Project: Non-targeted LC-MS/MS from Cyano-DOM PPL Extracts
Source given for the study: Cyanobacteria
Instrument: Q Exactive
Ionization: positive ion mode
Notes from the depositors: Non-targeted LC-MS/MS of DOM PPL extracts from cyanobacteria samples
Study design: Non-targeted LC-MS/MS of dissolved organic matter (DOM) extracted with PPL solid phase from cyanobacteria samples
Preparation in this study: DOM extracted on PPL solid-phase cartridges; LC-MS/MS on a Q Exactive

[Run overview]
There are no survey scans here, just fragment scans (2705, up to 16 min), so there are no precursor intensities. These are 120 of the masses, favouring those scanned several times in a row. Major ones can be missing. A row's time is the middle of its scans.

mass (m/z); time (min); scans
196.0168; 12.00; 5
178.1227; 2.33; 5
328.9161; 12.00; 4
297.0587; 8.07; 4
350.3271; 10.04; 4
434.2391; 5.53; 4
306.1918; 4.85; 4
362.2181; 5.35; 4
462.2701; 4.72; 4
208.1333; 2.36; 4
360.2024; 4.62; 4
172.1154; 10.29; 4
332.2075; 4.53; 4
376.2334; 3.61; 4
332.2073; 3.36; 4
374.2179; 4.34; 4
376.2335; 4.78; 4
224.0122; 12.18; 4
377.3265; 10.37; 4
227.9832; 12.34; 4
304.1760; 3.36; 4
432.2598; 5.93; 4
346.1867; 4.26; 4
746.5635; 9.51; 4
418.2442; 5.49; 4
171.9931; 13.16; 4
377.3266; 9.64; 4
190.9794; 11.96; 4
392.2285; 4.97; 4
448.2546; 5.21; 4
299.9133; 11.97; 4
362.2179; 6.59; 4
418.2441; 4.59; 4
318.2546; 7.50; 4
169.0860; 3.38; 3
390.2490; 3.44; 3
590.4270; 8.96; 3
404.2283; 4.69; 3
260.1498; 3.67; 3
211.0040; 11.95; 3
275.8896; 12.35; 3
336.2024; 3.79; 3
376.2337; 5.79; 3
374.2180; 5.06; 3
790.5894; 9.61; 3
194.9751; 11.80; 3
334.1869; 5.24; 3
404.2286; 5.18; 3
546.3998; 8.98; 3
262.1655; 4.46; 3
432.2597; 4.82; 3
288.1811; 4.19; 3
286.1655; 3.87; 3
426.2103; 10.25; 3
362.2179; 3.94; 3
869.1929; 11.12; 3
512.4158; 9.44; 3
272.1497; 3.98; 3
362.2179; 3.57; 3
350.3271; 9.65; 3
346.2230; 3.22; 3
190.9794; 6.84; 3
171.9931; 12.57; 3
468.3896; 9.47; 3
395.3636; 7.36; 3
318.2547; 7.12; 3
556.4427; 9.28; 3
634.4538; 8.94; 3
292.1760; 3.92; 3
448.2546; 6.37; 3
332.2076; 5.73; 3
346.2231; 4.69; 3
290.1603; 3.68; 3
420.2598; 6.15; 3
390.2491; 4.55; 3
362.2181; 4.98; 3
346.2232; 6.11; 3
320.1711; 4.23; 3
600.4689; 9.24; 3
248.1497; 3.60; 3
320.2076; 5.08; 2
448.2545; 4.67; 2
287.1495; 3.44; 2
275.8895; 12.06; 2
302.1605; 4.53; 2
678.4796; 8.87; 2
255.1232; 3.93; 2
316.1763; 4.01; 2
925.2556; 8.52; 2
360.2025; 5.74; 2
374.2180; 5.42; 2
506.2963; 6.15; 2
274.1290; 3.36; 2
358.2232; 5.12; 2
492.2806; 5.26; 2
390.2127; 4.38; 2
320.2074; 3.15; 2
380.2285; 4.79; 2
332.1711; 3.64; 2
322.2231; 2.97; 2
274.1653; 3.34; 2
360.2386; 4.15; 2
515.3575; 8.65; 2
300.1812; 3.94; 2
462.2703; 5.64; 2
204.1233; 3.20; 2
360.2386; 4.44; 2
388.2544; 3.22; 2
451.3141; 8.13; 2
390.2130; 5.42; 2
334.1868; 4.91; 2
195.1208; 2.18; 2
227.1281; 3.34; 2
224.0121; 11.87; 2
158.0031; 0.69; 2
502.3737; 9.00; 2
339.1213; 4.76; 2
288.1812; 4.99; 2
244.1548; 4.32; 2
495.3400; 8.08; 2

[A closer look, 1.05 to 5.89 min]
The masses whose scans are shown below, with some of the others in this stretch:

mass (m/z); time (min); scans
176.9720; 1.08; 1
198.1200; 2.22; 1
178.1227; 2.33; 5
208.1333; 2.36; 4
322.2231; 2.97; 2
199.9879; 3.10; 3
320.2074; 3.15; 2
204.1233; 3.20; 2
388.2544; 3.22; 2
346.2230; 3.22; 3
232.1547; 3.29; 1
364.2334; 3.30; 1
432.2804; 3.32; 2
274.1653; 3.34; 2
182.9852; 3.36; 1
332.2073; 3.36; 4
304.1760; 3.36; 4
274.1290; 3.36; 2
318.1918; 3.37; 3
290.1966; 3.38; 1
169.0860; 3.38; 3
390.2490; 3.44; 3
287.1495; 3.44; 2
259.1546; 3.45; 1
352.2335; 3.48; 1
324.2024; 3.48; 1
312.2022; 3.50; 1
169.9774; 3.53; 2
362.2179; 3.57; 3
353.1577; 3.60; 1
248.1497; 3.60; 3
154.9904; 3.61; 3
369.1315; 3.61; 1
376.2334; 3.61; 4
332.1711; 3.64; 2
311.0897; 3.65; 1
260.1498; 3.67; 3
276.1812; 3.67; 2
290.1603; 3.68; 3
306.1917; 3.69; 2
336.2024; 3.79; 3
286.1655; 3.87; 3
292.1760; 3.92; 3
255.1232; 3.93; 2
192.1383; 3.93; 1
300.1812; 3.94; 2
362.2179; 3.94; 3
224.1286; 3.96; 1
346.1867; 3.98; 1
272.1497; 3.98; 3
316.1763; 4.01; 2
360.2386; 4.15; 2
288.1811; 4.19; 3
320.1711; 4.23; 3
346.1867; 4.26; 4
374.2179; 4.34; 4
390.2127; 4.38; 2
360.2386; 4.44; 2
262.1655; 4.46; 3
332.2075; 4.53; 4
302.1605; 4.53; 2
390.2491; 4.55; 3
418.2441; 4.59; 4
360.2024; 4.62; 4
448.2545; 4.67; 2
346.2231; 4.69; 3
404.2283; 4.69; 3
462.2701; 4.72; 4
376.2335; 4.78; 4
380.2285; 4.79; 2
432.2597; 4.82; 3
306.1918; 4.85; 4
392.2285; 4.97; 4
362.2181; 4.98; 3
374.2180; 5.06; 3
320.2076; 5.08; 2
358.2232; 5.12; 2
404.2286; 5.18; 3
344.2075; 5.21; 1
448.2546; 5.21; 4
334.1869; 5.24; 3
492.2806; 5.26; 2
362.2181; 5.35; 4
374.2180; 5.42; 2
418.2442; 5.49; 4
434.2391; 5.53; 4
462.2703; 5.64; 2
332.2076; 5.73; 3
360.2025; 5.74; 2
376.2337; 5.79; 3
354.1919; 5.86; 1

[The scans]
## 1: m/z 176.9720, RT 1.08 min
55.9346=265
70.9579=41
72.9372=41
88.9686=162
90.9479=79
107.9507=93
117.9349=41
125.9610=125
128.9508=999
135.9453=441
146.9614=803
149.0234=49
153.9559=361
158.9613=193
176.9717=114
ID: Reads as inorganic or metal-containing ion.

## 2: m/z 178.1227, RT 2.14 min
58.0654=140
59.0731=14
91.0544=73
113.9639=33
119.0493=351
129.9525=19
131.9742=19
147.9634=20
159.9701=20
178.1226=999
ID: Ion C11H16NO+, likely [M+H]+ of C11H15NO; structure open. A better scan would help confirm this.
Peaks:
- 58.0654 C3H8N+
- 91.0544 C7H7+ loss of C4H9NO
- 119.0493 C8H7O+ loss of C3H9N
- 178.1226 C11H16NO+ (precursor)

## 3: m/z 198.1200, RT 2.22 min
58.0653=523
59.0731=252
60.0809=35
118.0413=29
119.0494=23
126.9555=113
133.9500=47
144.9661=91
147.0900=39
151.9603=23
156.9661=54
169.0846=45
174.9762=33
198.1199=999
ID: Small ions: 60.0809 C3H10N+, 58.0653 C3H8N+. No formula scored well. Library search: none.

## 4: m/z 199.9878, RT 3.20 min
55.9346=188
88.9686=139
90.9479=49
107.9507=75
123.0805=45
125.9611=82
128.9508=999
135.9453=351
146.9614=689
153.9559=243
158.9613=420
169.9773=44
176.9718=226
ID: Reads as inorganic or metal-containing ion.

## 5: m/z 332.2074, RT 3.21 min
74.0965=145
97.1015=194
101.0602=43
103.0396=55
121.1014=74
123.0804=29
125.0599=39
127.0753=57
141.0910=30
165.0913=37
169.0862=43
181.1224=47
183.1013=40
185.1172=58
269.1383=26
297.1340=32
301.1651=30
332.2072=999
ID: Ion formula probably C16H30NO6+. A better scan would help confirm this.
Peaks:
- 97.1015 C7H13+
- 101.0602 C5H9O2+
- 103.0396 C4H7O3+
- 121.1014 C9H13+
- 123.0804 C8H11O+
- 125.0599 C7H9O2+
- 127.0753 C7H11O2+
- 141.0910 C8H13O2+
- 165.0913 C10H13O2+
- 169.0862 C9H13O3+
- 181.1224 C11H17O2+
- 183.1013 C10H15O3+
- 185.1172 C10H17O3+
- 269.1383 C14H21O5+
- 301.1651 C15H25O6+ loss of CH5N
- 332.2072 C16H30NO6+ (precursor)

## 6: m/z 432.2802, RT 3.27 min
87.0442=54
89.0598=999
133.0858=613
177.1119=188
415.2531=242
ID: [M+NH4]+ of C18H38O10, probably Nonaethylene glycol, OCCOCCOCCOCCOCCOCCOCCOCCOCCO. Likely class: Organooxygen compounds.
Structure candidates for C18H38O10 [M+NH4]+, most likely first:
- Nonaethylene glycol, OCCOCCOCCOCCOCCOCCOCCOCCOCCO (88%)
- none of these (12%)
Peaks:
- 87.0442 C4H7O2+
- 89.0598 C4H9O2+
- 177.1119 C8H17O4+
- 415.2531 C18H39O10+ loss of NH3

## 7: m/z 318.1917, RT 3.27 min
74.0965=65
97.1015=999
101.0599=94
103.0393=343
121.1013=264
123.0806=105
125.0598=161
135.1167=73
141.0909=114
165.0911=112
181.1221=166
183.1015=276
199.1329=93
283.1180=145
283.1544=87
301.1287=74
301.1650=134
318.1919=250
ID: Ion C15H28NO6+, likely [M+NH4]+ of C15H24O6; structure open.
Peaks:
- 97.1015 C7H13+
- 101.0599 C5H9O2+
- 103.0393 C4H7O3+
- 121.1013 C9H13+
- 123.0806 C8H11O+
- 125.0598 C7H9O2+
- 135.1167 C10H15+
- 141.0909 C8H13O2+
- 165.0911 C10H13O2+
- 181.1221 C11H17O2+
- 183.1015 C10H15O3+
- 199.1329 C11H19O3+
- 283.1544 C15H23O5+ loss of H2O + NH3
- 301.1650 C15H25O6+ loss of NH3
- 318.1919 C15H28NO6+ (precursor)

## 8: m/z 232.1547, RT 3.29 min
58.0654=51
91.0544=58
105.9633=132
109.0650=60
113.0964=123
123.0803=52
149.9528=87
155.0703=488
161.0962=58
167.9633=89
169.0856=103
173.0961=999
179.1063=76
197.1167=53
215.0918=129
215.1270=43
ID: Ion C11H22NO4+, likely [M+NH4]+ of C11H18O4; structure open.

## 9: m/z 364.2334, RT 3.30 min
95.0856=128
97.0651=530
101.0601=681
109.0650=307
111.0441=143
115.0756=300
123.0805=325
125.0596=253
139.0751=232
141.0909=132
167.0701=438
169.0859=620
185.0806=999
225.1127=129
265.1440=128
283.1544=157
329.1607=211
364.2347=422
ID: Ion C17H34NO7+, likely [M+NH4]+ of C17H30O7; structure open.
Peaks:
- 95.0856 C7H11+
- 97.0651 C6H9O+
- 101.0601 C5H9O2+
- 109.0650 C7H9O+
- 111.0441 C6H7O2+
- 115.0756 C6H11O2+
- 123.0805 C8H11O+
- 125.0596 C7H9O2+
- 139.0751 C8H11O2+
- 141.0909 C8H13O2+
- 167.0701 C9H11O3+
- 169.0859 C9H13O3+
- 185.0806 C9H13O4+
- 265.1440 C15H21O4+
- 283.1544 C15H23O5+
- 364.2347 C17H34NO7+ (precursor)

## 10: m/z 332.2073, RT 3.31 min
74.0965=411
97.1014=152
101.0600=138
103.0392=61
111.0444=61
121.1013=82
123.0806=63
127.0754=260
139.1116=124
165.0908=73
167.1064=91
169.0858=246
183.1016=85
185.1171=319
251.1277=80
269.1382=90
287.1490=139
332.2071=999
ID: Ion formula probably C16H30NO6+.
Peaks:
- 97.1014 C7H13+
- 101.0600 C5H9O2+
- 103.0392 C4H7O3+
- 111.0444 C6H7O2+
- 121.1013 C9H13+
- 123.0806 C8H11O+
- 127.0754 C7H11O2+
- 139.1116 C9H15O+
- 165.0908 C10H13O2+
- 167.1064 C10H15O2+
- 169.0858 C9H13O3+
- 183.1016 C10H15O3+
- 185.1171 C10H17O3+
- 251.1277 C14H19O4+
- 269.1382 C14H21O5+
- 287.1490 C14H23O6+ loss of C2H7N
- 332.2071 C16H30NO6+ (precursor)

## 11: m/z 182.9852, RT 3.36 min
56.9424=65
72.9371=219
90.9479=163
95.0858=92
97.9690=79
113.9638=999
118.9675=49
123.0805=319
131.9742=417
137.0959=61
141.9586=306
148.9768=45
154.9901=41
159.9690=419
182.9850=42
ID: Reads as inorganic or metal-containing ion.

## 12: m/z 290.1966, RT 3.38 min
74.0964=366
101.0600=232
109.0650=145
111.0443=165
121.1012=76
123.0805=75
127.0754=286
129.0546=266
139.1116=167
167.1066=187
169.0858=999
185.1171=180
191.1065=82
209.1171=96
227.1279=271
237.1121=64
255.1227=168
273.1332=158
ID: Ion formula probably C14H28NO5+.
Peaks:
- 101.0600 C5H9O2+
- 109.0650 C7H9O+
- 111.0443 C6H7O2+
- 121.1012 C9H13+
- 123.0805 C8H11O+
- 127.0754 C7H11O2+
- 129.0546 C6H9O3+
- 139.1116 C9H15O+
- 185.1171 C10H17O3+
- 191.1065 C12H15O2+
- 209.1171 C12H17O3+
- 227.1279 C12H19O4+

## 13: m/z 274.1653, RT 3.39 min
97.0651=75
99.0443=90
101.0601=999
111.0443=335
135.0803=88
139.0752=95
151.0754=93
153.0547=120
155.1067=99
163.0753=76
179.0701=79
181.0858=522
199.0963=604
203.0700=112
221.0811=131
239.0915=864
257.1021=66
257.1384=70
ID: Ion formula probably C13H24NO5+.
Peaks:
- 97.0651 C6H9O+
- 99.0443 C5H7O2+
- 101.0601 C5H9O2+
- 111.0443 C6H7O2+
- 135.0803 C9H11O+
- 139.0752 C8H11O2+
- 155.1067 C9H15O2+
- 163.0753 C10H11O2+
- 179.0701 C10H11O3+
- 181.0858 C10H13O3+
- 199.0963 C10H15O4+ loss of C3H9NO
- 257.1384 C13H21O5+ loss of NH3

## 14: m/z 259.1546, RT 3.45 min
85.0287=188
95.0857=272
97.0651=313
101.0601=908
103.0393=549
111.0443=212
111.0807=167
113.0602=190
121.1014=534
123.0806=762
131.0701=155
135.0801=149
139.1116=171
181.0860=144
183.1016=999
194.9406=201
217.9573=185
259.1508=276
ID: Ion formula probably C13H23O5+.
Peaks:
- 85.0287 C4H5O2+
- 95.0857 C7H11+
- 97.0651 C6H9O+
- 101.0601 C5H9O2+
- 103.0393 C4H7O3+
- 111.0443 C6H7O2+
- 111.0807 C7H11O+
- 113.0602 C6H9O2+
- 121.1014 C9H13+
- 123.0806 C8H11O+
- 131.0701 C6H11O3+
- 135.0801 C9H11O+
- 139.1116 C9H15O+
- 181.0860 C10H13O3+
- 183.1016 C10H15O3+ loss of C3H8O2

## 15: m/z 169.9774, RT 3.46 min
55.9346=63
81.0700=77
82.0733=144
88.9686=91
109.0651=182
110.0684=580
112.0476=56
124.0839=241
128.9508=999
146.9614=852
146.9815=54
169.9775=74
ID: Likely iron adduct ion: FeC4H6N2O2+.

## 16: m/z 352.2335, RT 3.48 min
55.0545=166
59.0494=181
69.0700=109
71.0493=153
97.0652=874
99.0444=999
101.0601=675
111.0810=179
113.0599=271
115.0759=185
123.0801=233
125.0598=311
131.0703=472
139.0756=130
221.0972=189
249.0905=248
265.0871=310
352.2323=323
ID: Ion formula probably C16H34NO7+.
Peaks:
- 55.0545 C4H7+
- 59.0494 C3H7O+
- 69.0700 C5H9+
- 71.0493 C4H7O+
- 97.0652 C6H9O+
- 99.0444 C5H7O2+
- 101.0601 C5H9O2+
- 111.0810 C7H11O+
- 113.0599 C6H9O2+
- 115.0759 C6H11O2+
- 123.0801 C8H11O+
- 125.0598 C7H9O2+
- 131.0703 C6H11O3+
- 139.0756 C8H11O2+
- 352.2323 C16H34NO7+ (precursor)

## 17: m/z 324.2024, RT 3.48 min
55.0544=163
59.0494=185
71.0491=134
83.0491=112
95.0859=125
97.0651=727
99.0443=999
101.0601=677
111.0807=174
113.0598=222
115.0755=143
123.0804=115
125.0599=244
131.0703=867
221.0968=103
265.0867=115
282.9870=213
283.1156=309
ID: Ion C14H30NO7+, likely [M+NH4]+ of C14H26O7; structure open.
Peaks:
- 55.0544 C4H7+
- 59.0494 C3H7O+
- 71.0491 C4H7O+
- 83.0491 C5H7O+
- 95.0859 C7H11+
- 97.0651 C6H9O+
- 99.0443 C5H7O2+
- 101.0601 C5H9O2+
- 111.0807 C7H11O+
- 113.0598 C6H9O2+
- 115.0755 C6H11O2+
- 123.0804 C8H11O+
- 125.0599 C7H9O2+
- 131.0703 C6H11O3+

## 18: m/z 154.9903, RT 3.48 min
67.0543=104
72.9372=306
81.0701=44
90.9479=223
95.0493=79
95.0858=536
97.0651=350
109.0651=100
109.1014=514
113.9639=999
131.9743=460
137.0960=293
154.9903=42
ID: Likely iron adduct ion: FeC4H7N2O+. A better scan would help confirm this.

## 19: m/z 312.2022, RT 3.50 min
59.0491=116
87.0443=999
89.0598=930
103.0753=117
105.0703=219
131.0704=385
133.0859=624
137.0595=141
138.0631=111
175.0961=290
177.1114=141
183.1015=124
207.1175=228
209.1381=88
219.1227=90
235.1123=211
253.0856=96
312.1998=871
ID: Ion C13H30NO7+, likely [M+NH4]+ of C13H26O7; structure open.
Structure candidates for C13H26O7 [M+NH4]+, most likely first:
- COCCOCCOCCOCCOCCC(=O)OC (29%)
- OCCOCCOCCOCCOCCOCC1CO1 (4%)
- COCCOCCOCCOCCOCCOCC=O (4%)
- none of these (63%)
Peaks:
- 59.0491 C3H7O+
- 87.0443 C4H7O2+
- 89.0598 C4H9O2+
- 103.0753 C5H11O2+
- 105.0703 C8H9+
- 131.0704 C6H11O3+
- 137.0595 C8H9O2+
- 177.1114 C8H17O4+
- 183.1015 C10H15O3+
- 209.1381 C9H21O5+
- 219.1227 C10H19O5+
- 312.1998 C13H30NO7+ (precursor)

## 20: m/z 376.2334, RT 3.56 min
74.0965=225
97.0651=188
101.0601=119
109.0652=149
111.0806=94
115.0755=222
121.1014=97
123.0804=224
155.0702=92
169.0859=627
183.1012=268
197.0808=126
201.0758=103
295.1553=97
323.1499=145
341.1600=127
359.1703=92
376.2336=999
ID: Ion formula probably C18H34NO7+.
Peaks:
- 97.0651 C6H9O+
- 101.0601 C5H9O2+
- 109.0652 C7H9O+
- 111.0806 C7H11O+
- 115.0755 C6H11O2+
- 121.1014 C9H13+
- 123.0804 C8H11O+
- 155.0702 C8H11O3+
- 169.0859 C9H13O3+
- 183.1012 C10H15O3+
- 197.0808 C10H13O4+
- 201.0758 C9H13O5+
- 295.1553 C16H23O5+
- 376.2336 C18H34NO7+ (precursor)

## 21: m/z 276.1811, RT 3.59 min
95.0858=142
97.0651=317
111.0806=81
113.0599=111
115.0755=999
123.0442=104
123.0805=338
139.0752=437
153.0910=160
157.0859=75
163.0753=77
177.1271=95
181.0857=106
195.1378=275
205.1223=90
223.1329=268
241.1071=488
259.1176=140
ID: Ion C13H26NO5+, likely [M+NH4]+ of C13H22O5; structure open.
Peaks:
- 95.0858 C7H11+
- 97.0651 C6H9O+
- 111.0806 C7H11O+
- 113.0599 C6H9O2+
- 115.0755 C6H11O2+
- 123.0442 C7H7O2+
- 123.0805 C8H11O+
- 139.0752 C8H11O2+
- 157.0859 C8H13O3+
- 163.0753 C10H11O2+
- 177.1271 C12H17O+
- 181.0857 C10H13O3+
- 195.1378 C12H19O2+
- 205.1223 C13H17O2+
- 223.1329 C13H19O3+ loss of 2 H2O + NH3

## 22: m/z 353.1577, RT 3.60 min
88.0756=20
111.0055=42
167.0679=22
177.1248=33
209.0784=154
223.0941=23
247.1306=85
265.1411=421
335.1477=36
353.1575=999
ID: Ion C16H26NaO7+, likely [M+Na]+ of C16H26O7; structure open.
Peaks:
- 111.0055 C3H4NaO3+
- 167.0679 C7H12NaO3+
- 177.1248 C10H18NaO+
- 209.0784 C9H14NaO4+
- 223.0941 C10H16NaO4+
- 247.1306 C13H20NaO3+
- 265.1411 C13H22NaO4+ loss of C3H4O3
- 335.1477 C16H24NaO6+ loss of H2O
- 353.1575 C16H26NaO7+ (precursor)

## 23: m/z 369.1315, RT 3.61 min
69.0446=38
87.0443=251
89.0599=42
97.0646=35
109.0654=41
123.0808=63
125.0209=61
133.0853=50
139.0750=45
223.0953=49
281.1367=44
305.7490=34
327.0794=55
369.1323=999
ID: Comes out with scan 22, and the two masses fit one molecule, C16H26O7, as [M+Na]+ there and [M+K]+ here. Going by this scan only: Small ions: 109.0654 C7H9O+, 89.0599 C4H9O2+, 87.0443 C4H7O2+, 69.0446 C3H5N2+. Formula candidates: C19H22NaO6+ 0.24. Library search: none.

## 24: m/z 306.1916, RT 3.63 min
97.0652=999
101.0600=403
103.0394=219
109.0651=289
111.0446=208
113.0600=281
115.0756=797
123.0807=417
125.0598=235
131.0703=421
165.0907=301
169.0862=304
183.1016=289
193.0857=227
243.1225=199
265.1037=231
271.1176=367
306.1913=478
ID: Ion C14H28NO6+, likely [M+NH4]+ of C14H24O6; structure open.
Peaks:
- 97.0652 C6H9O+
- 101.0600 C5H9O2+
- 103.0394 C4H7O3+
- 109.0651 C7H9O+
- 111.0446 C6H7O2+
- 113.0600 C6H9O2+
- 115.0756 C6H11O2+
- 123.0807 C8H11O+
- 125.0598 C7H9O2+
- 131.0703 C6H11O3+
- 165.0907 C10H13O2+
- 193.0857 C11H13O3+
- 243.1225 C12H19O5+
- 306.1913 C14H28NO6+ (precursor)

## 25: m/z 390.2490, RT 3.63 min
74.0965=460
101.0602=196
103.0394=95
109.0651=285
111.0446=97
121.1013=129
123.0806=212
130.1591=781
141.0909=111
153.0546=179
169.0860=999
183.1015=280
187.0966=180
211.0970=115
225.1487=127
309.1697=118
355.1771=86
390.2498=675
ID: Ion formula probably C19H36NO7+.
Peaks:
- 101.0602 C5H9O2+
- 103.0394 C4H7O3+
- 109.0651 C7H9O+
- 111.0446 C6H7O2+
- 121.1013 C9H13+
- 123.0806 C8H11O+
- 141.0909 C8H13O2+
- 153.0546 C8H9O3+
- 169.0860 C9H13O3+
- 183.1015 C10H15O3+
- 187.0966 C9H15O4+
- 211.0970 C11H15O4+
- 225.1487 C13H21O3+
- 309.1697 C17H25O5+
- 390.2498 C19H36NO7+ (precursor)

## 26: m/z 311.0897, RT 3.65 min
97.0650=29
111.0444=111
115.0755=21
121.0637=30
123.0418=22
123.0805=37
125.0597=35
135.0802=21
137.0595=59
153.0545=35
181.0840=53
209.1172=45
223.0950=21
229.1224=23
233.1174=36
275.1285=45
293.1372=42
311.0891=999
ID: Ion C13H20KO6+, likely [M+K]+ of C13H20O6; structure open. Another ion of the same compound would help confirm this.
Peaks:
- 97.0650 C6H9O+
- 111.0444 C6H7O2+
- 115.0755 C6H11O2+
- 123.0805 C8H11O+
- 125.0597 C7H9O2+
- 135.0802 C9H11O+
- 137.0595 C8H9O2+
- 153.0545 C8H9O3+
- 209.1172 C12H17O3+
- 311.0891 C13H20KO6+ (precursor)

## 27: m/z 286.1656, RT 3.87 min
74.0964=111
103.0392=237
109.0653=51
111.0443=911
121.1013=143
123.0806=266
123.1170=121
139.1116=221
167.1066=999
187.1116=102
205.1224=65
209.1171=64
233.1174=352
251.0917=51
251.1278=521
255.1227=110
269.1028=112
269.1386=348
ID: The ion is C14H24NO5+.
Peaks:
- 103.0392 C4H7O3+
- 109.0653 C7H9O+
- 111.0443 C6H7O2+
- 121.1013 C9H13+
- 123.0806 C8H11O+
- 123.1170 C9H15+
- 139.1116 C9H15O+
- 167.1066 C10H15O2+
- 187.1116 C13H15O+
- 205.1224 C13H17O2+
- 209.1171 C12H17O3+ loss of C2H7NO2
- 233.1174 C14H17O3+ loss of 2 H2O + NH3
- 251.1278 C14H19O4+ loss of H2O + NH3
- 255.1227 C13H19O5+ loss of CH5N
- 269.1386 C14H21O5+ loss of NH3

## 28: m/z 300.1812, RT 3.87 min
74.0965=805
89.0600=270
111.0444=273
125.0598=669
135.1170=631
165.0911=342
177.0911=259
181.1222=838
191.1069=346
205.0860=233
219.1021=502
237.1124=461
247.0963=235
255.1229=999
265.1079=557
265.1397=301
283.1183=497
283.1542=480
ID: The ion is C15H26NO5+.
Peaks:
- 89.0600 C4H9O2+
- 111.0444 C6H7O2+
- 125.0598 C7H9O2+
- 135.1170 C10H15+
- 165.0911 C10H13O2+
- 181.1222 C11H17O2+
- 191.1069 C12H15O2+
- 205.0860 C12H13O3+
- 219.1021 C13H15O3+
- 237.1124 C13H17O4+
- 255.1229 C13H19O5+ loss of C2H7N
- 283.1542 C15H23O5+ loss of NH3

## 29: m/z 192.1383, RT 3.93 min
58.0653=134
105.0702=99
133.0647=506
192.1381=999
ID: The ion is C12H18NO+.
Peaks:
- 58.0653 C3H8N+
- 105.0702 C8H9+ loss of C4H9NO
- 133.0647 C9H9O+ loss of C3H9N
- 192.1381 C12H18NO+ (precursor)

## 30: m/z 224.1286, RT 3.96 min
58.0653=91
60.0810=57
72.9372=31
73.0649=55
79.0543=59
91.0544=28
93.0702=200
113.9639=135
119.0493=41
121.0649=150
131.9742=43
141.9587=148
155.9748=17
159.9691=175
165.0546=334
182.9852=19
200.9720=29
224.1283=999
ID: The ion is C12H18NO3+.
Peaks:
- 58.0653 C3H8N+
- 60.0810 C3H10N+
- 73.0649 C4H9O+
- 79.0543 C6H7+
- 91.0544 C7H7+
- 93.0702 C7H9+
- 119.0493 C8H7O+
- 121.0649 C8H9O+
- 165.0546 C9H9O3+ loss of C3H9N
- 224.1283 C12H18NO3+ (precursor)

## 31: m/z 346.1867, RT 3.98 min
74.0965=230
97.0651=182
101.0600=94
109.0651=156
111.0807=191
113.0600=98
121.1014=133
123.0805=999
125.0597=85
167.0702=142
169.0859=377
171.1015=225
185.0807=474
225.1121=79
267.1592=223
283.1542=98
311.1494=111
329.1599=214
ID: The ion is C16H28NO7+.
Peaks:
- 97.0651 C6H9O+
- 101.0600 C5H9O2+
- 109.0651 C7H9O+
- 111.0807 C7H11O+
- 113.0600 C6H9O2+
- 121.1014 C9H13+
- 123.0805 C8H11O+
- 125.0597 C7H9O2+
- 167.0702 C9H11O3+
- 169.0859 C9H13O3+
- 171.1015 C9H15O3+
- 185.0807 C9H13O4+
- 225.1121 C12H17O4+
- 267.1592 C15H23O4+ loss of CH5NO3
- 283.1542 C15H23O5+ loss of CH5NO2
- 311.1494 C16H23O6+ loss of H2O + NH3
- 329.1599 C16H25O7+ loss of NH3

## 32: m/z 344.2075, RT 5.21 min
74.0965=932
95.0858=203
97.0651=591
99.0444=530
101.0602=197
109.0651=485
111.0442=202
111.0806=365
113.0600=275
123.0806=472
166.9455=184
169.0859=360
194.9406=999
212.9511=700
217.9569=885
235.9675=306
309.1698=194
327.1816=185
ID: The ion is C17H30NO6+.
Peaks:
- 95.0858 C7H11+
- 97.0651 C6H9O+
- 99.0444 C5H7O2+
- 101.0602 C5H9O2+
- 109.0651 C7H9O+
- 111.0442 C6H7O2+
- 111.0806 C7H11O+
- 113.0600 C6H9O2+
- 123.0806 C8H11O+
- 169.0859 C9H13O3+
- 309.1698 C17H25O5+ loss of H2O + NH3
- 327.1816 C17H27O6+ loss of NH3

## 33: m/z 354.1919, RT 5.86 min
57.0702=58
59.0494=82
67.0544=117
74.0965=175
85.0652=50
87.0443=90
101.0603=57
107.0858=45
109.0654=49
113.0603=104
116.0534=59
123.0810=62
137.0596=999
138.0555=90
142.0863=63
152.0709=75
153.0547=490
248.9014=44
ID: Ion C18H28NO6+, likely [M+NH4]+ of C18H24O6; structure open.
Structure candidates for C18H24O6 [M+NH4]+, most likely first:
- CC=C1C(OC)OC(OC)CC1C(=O)CCc1ccc(O)c(O)c1 (17%)
- Penisclerotiorin A, COC1=C(C)C(=O)C(O)C(C)(OC)C1Oc1cc(C)cc(O)c1C (9%)
- none of these (74%)
Peaks:
- 57.0702 C4H9+
- 59.0494 C3H7O+
- 67.0544 C5H7+
- 85.0652 C5H9O+
- 87.0443 C4H7O2+
- 101.0603 C5H9O2+
- 107.0858 C8H11+
- 109.0654 C7H9O+
- 113.0603 C6H9O2+
- 123.0810 C8H11O+
- 137.0596 C8H9O2+
- 152.0709 C8H10NO2+
- 153.0547 C8H9O3+

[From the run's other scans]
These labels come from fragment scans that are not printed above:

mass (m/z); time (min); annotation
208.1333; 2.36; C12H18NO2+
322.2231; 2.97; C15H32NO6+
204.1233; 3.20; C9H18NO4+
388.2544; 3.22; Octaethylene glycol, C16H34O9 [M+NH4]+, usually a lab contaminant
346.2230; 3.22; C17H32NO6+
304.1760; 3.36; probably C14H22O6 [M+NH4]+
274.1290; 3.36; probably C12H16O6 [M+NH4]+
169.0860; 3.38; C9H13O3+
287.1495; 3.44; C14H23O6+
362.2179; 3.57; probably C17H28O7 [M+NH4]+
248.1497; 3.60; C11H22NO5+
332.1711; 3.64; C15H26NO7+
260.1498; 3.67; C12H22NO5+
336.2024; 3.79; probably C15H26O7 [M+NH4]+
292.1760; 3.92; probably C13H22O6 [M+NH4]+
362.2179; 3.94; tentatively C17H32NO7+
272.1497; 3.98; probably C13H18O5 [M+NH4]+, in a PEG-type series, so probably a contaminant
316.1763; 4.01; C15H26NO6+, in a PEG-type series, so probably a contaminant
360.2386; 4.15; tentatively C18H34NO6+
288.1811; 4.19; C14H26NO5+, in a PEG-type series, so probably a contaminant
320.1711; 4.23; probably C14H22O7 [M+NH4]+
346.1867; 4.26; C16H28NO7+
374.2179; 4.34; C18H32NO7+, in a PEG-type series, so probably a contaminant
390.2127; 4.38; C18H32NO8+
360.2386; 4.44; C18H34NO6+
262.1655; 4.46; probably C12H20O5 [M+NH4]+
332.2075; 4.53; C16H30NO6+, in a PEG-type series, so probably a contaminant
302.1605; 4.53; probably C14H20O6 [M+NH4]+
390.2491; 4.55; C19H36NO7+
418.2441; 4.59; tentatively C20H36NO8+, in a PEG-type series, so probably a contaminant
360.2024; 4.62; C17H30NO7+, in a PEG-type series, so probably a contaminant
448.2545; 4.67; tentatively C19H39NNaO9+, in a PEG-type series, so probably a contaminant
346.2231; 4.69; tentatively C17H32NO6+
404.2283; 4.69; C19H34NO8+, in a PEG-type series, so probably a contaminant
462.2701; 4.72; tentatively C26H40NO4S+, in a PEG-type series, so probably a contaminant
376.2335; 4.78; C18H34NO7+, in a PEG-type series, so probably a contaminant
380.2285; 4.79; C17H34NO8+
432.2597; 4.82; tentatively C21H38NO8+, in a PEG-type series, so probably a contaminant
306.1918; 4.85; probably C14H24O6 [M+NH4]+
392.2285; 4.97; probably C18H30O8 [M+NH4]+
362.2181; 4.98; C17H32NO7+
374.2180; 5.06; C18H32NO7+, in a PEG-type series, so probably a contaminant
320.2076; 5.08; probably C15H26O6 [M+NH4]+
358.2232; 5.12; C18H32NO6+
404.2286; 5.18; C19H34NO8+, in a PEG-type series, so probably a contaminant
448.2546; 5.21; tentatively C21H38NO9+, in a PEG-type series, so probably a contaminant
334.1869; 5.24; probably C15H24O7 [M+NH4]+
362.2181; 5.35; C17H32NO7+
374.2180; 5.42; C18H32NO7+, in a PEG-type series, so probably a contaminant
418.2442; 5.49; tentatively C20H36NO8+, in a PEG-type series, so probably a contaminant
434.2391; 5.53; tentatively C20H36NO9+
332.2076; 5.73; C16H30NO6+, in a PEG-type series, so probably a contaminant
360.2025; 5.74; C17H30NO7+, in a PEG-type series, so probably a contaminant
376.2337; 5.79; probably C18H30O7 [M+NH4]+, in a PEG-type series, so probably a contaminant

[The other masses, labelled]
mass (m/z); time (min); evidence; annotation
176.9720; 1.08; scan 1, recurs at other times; probably an inorganic or metal-containing ion (perhaps background, or a peak's tail)
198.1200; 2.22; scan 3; unknown
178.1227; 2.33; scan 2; probably C11H15NO [M+H]+
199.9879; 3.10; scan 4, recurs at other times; probably an inorganic or metal-containing ion (perhaps background, or a peak's tail)
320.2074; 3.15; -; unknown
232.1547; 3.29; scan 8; probably C11H18O4 [M+NH4]+
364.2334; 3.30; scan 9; probably C17H30O7 [M+NH4]+
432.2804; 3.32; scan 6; likely Nonaethylene glycol, C18H38O10 [M+NH4]+, usually a lab contaminant
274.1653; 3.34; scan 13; tentatively C13H24NO5+
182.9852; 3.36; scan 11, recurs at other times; probably an inorganic or metal-containing ion (perhaps background, or a peak's tail)
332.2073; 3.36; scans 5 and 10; tentatively C16H30NO6+, in a PEG-type series, so probably a contaminant
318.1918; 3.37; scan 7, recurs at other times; probably C15H24O6 [M+NH4]+ (perhaps background, or a peak's tail)
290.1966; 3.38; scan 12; tentatively C14H28NO5+
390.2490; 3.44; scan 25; tentatively C19H36NO7+
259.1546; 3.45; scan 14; tentatively C13H23O5+
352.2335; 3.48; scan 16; tentatively C16H34NO7+
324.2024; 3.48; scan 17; probably C14H26O7 [M+NH4]+
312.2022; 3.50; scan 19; probably C13H26O7 [M+NH4]+
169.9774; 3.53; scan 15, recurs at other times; probably an iron adduct ion (perhaps background, or a peak's tail)
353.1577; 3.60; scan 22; probably C16H26O7 [M+Na]+
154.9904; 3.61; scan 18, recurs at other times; probably an iron adduct ion (perhaps background, or a peak's tail)
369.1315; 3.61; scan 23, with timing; probably [M+K]+ of the molecule that gives 353.1577 (C16H26O7)
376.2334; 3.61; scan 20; tentatively C18H34NO7+, in a PEG-type series, so probably a contaminant
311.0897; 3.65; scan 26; probably C13H20O6 [M+K]+
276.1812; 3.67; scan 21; probably C13H22O5 [M+NH4]+
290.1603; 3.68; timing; probably [M+NH4]+ of the molecule that gives 311.0897 (C13H20O6)
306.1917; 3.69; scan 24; probably C14H24O6 [M+NH4]+
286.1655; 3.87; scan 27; C14H24NO5+
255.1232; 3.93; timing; probably [M+H]+ of the molecule that gives 272.1497 (C13H18O5), in a PEG-type series, so probably a contaminant
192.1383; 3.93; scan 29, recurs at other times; C12H18NO+ (perhaps background, or a peak's tail)
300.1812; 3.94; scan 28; C15H26NO5+
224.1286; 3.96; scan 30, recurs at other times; C12H18NO3+ (perhaps background, or a peak's tail)
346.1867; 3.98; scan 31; C16H28NO7+
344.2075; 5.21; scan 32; C17H30NO6+, in a PEG-type series, so probably a contaminant
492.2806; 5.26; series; probably an ethoxylated polymer, in a series 44.026 Da apart in neutral mass
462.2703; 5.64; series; probably an ethoxylated polymer, in a series 44.026 Da apart in neutral mass
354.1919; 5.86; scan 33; probably C18H24O6 [M+NH4]+

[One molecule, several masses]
- At 3.60 min, 2 masses probably come from one molecule, C16H26O7: 353.1577 [M+Na]+ and 369.1315 [M+K]+.
- At 3.65 min, 2 masses probably come from one molecule, C13H20O6: 311.0897 [M+K]+ and 290.1603 [M+NH4]+.
- At 3.98 min, 2 masses probably come from one molecule, C13H18O5, in a PEG-type series, so probably a contaminant: 272.1497 [M+NH4]+ and 255.1232 [M+H]+.